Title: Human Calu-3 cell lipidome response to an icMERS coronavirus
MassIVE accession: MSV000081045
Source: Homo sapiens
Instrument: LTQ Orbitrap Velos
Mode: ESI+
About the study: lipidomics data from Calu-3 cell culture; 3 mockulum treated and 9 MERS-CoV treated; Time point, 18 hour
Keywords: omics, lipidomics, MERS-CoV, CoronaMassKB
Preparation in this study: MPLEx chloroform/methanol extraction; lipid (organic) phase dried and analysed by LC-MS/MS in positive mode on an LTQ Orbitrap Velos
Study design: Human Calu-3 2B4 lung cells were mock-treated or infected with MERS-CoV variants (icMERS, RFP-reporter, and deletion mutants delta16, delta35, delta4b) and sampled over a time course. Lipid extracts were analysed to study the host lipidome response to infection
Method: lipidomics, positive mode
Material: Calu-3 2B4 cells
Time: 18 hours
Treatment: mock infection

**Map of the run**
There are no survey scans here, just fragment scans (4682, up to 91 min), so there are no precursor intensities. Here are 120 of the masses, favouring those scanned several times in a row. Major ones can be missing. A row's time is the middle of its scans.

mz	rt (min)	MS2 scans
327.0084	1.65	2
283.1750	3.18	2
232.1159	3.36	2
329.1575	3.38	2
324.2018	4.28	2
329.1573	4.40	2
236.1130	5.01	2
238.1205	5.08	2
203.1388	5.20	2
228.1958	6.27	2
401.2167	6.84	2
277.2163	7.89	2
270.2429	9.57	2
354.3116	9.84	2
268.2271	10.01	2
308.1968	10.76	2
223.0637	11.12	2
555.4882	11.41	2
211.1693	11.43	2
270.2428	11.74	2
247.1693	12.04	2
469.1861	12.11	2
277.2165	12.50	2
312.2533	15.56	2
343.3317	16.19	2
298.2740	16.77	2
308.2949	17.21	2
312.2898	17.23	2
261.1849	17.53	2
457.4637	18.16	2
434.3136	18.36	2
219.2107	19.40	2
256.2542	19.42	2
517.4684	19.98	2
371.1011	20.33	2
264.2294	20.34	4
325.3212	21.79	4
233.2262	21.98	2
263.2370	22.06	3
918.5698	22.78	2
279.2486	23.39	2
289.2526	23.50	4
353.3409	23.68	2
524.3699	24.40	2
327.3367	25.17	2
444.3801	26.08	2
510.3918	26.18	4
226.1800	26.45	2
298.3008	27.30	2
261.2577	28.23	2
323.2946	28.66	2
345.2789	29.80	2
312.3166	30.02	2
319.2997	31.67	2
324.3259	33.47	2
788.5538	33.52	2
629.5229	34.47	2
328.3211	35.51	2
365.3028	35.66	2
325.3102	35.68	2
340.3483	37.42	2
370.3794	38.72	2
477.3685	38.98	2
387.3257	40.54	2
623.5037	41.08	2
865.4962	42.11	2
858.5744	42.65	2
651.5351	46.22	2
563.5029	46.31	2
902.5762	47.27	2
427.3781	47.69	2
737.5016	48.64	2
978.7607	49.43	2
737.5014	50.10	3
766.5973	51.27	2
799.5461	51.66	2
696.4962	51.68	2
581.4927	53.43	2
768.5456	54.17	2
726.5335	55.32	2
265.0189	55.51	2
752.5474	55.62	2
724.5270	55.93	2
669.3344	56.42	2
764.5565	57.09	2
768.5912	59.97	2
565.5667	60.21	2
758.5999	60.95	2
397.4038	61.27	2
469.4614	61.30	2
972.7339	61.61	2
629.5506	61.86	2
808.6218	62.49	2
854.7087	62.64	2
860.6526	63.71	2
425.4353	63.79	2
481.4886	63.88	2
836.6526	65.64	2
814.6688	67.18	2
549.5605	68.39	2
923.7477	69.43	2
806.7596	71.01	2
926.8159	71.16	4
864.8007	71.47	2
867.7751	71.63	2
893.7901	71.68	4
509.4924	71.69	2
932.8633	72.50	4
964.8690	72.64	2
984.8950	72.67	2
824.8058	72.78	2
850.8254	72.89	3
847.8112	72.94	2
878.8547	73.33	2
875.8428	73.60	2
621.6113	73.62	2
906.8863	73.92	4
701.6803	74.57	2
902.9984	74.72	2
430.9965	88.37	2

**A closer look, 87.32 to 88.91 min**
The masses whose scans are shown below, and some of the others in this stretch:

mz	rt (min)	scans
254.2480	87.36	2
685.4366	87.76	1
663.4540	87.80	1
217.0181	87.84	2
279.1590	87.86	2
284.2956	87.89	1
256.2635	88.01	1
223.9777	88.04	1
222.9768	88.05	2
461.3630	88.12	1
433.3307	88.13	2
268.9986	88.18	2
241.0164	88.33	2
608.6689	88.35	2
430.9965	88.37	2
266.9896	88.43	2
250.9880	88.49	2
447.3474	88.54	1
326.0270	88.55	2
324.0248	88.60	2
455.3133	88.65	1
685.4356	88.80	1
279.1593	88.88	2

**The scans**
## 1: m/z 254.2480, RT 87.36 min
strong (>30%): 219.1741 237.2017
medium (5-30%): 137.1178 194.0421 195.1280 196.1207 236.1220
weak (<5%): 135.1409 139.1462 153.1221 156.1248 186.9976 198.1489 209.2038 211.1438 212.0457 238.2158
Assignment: Ion formula C16H32NO+; adduct and structure open. This scan alone may not settle the call. Much of the strong signal is not assigned to this ion.

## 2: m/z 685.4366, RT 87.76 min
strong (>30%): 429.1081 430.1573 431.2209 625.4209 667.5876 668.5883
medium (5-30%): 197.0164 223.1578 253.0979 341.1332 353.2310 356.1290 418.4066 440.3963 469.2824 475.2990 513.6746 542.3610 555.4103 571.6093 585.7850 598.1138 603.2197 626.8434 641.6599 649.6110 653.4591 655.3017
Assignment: Ion formula C42H63NaO4P+; adduct and structure open. This ion alone may not settle the call.

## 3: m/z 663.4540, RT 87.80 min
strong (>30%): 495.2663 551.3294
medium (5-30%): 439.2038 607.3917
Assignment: Tentatively Tris(2,4-di-tert-butylphenyl)phosphate, CC(C)(C)c1ccc(OP(=O)(Oc2ccc(C(C)(C)C)cc2C(C)(C)C)Oc2ccc(C(C)(C)C)cc2C(C)(C)C)c(C(C)(C)C)c1 (C42H63O4P, [M+H]+). Likely class: Organic phosphoric acids and derivatives.
Peak assignments:
- 439.2038 C26H32O4P+
- 495.2663 C30H40O4P+
- 551.3294 C34H48O4P+
- 607.3917 C38H56O4P+ (loss of C4H8)
Candidates for C42H63O4P [M+H]+, with the chance of each:
- Tris(2,4-di-tert-butylphenyl)phosphate, CC(C)(C)c1ccc(OP(=O)(Oc2ccc(C(C)(C)C)cc2C(C)(C)C)Oc2ccc(C(C)(C)C)cc2C(C)(C)C)c(C(C)(C)C)c1 0.54
- tris(3,5-ditert-butylphenyl) phosphate, CC(C)(C)c1cc(OP(=O)(Oc2cc(C(C)(C)C)cc(C(C)(C)C)c2)Oc2cc(C(C)(C)C)cc(C(C)(C)C)c2)cc(C(C)(C)C)c1 0.04
- not listed 0.42

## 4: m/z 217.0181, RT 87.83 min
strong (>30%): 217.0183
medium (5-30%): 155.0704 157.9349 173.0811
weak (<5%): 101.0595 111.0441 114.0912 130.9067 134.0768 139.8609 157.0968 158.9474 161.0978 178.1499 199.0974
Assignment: By mass alone: 111.0441 C6H7O2+. No confident formula. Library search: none.

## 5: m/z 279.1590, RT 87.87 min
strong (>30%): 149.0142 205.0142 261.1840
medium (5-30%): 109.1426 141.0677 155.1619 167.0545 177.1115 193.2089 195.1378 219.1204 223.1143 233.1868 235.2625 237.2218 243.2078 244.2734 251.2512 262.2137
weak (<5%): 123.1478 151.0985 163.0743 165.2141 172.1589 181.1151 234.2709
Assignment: Ion formula probably C16H23O4+. Much of the strong signal is not assigned to this ion.

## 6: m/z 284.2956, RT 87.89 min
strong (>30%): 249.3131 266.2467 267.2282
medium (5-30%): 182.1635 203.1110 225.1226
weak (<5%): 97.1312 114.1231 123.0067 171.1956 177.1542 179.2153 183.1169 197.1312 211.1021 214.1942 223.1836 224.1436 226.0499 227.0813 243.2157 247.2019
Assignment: Ion formula probably C18H38NO+. This scan alone may not settle the call. Much of the strong signal is not assigned to this ion.

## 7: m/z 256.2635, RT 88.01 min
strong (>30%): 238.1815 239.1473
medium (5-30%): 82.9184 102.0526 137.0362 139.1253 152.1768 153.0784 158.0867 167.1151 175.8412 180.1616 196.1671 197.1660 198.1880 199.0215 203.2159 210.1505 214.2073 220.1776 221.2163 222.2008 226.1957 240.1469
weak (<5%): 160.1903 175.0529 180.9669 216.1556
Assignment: Ion formula probably C16H34NO+.

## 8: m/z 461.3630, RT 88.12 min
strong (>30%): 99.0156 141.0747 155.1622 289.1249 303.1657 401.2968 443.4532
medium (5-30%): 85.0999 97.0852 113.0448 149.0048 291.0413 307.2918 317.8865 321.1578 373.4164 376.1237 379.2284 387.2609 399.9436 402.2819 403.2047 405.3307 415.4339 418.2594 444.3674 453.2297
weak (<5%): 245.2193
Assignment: Ion formula probably C29H49O4+. This scan alone may not settle the call. Much of the strong signal is not assigned to this ion.

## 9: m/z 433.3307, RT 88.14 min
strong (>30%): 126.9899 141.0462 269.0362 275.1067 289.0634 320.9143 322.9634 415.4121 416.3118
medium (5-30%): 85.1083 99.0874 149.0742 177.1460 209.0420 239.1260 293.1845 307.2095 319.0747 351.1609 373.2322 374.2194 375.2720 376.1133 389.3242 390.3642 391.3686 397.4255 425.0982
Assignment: Ion formula probably C27H45O4+. This scan alone may not settle the call. Much of the strong signal is not assigned to this ion.

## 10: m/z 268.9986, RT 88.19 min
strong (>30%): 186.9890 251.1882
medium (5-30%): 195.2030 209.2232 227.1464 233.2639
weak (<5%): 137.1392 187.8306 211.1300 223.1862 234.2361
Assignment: Reads as salt cluster ion (C6H9O6Na4+). This scan alone may not settle the call.

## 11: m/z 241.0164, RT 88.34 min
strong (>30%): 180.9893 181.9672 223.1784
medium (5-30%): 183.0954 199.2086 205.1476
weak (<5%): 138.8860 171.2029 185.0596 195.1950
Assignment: Reads as inorganic or metal-containing ion. This scan alone may not settle the call.

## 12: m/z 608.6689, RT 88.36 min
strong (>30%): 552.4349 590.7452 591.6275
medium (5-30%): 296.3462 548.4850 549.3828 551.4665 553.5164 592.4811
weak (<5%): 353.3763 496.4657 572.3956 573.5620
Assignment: Ion formula probably C41H86NO+. This scan alone may not settle the call.

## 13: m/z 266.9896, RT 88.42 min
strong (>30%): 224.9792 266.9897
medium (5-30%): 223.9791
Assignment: Reads as inorganic or metal-containing ion.

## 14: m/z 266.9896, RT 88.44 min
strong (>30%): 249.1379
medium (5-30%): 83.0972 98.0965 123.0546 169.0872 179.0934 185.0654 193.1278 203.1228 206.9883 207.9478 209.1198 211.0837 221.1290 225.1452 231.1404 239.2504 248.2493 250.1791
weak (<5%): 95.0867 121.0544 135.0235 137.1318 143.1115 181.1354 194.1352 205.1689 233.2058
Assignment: Reads as inorganic or metal-containing ion. This scan alone may not settle the call.

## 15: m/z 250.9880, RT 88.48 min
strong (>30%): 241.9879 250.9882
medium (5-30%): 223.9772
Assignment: Reads as inorganic or metal-containing ion.

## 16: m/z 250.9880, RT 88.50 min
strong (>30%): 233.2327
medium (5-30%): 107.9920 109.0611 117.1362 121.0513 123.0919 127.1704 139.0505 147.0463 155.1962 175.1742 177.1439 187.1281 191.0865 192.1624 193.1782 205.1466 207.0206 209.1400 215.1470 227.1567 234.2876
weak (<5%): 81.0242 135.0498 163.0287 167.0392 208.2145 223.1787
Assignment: Reads as inorganic or metal-containing ion. This scan alone may not settle the call.

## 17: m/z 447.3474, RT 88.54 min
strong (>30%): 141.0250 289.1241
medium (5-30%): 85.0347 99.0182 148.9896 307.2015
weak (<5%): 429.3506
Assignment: Ion formula probably C28H47O4+. This scan alone may not settle the call. Much of the strong signal is not assigned to this ion.

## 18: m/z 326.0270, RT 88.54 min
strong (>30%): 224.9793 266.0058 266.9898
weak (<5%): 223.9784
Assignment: Precursor loses C2H4O2 to 266.0058. Ranked ion formulas (unconfirmed): C14H7F3NO5+ 0.35; C12H12N3O4S2+ 0.12. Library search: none.

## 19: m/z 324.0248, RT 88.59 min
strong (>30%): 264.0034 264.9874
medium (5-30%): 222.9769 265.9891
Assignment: Precursor loses C2H4O2 to 264.0034. Ranked ion formulas (unconfirmed): C8H16KNO8P+ 0.39. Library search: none.

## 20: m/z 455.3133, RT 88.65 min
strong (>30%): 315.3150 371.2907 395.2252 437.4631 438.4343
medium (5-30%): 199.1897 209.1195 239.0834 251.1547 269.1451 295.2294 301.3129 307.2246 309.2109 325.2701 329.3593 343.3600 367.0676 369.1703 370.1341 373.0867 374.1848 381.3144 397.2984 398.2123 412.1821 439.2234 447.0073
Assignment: Ion formula probably C27H44NaO4+. This ion alone may not settle the call.

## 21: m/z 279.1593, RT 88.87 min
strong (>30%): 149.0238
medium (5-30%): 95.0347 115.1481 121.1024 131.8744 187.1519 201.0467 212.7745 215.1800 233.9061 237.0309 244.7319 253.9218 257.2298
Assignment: C16H23O4+; most likely C16H22O4 as [M+H]+. No structure assigned.

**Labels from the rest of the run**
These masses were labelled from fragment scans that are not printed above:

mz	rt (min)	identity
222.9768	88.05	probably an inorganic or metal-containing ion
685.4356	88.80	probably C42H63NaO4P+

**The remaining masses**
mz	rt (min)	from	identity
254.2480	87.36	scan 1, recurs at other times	probably C16H32NO+ (the spectrum may be mixed) (perhaps background, or a peak's tail)
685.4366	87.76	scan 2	probably C42H63NaO4P+
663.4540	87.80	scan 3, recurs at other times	tentatively Tris(2,4-di-tert-butylphenyl)phosphate, C42H63O4P [M+H]+, usually a lab contaminant (perhaps background, or a peak's tail)
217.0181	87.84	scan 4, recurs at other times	unknown (perhaps background, or a peak's tail)
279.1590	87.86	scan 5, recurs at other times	tentatively C16H23O4+ (the spectrum may be mixed) (perhaps background, or a peak's tail)
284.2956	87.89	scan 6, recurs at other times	tentatively C18H38NO+ (the spectrum may be mixed) (perhaps background, or a peak's tail)
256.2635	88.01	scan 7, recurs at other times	tentatively C16H34NO+ (perhaps background, or a peak's tail)
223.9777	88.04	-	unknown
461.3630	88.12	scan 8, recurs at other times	tentatively C29H49O4+ (the spectrum may be mixed) (perhaps background, or a peak's tail)
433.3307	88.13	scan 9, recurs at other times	tentatively C27H45O4+ (the spectrum may be mixed) (perhaps background, or a peak's tail)
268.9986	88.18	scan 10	probably a salt cluster ion
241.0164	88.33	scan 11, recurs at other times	probably an inorganic or metal-containing ion (perhaps background, or a peak's tail)
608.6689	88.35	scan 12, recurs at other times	tentatively C41H86NO+ (perhaps background, or a peak's tail)
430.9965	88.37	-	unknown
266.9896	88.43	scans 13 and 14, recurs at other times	probably an inorganic or metal-containing ion (perhaps background, or a peak's tail)
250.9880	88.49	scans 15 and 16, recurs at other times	probably an inorganic or metal-containing ion (perhaps background, or a peak's tail)
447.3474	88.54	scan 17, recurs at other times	tentatively C28H47O4+ (the spectrum may be mixed) (perhaps background, or a peak's tail)
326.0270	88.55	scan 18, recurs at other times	unknown (perhaps background, or a peak's tail)
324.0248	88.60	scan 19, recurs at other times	unknown (perhaps background, or a peak's tail)
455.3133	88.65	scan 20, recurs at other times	tentatively C27H44NaO4+ (perhaps background, or a peak's tail)
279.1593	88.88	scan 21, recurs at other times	probably C16H22O4 [M+H]+ (perhaps background, or a peak's tail)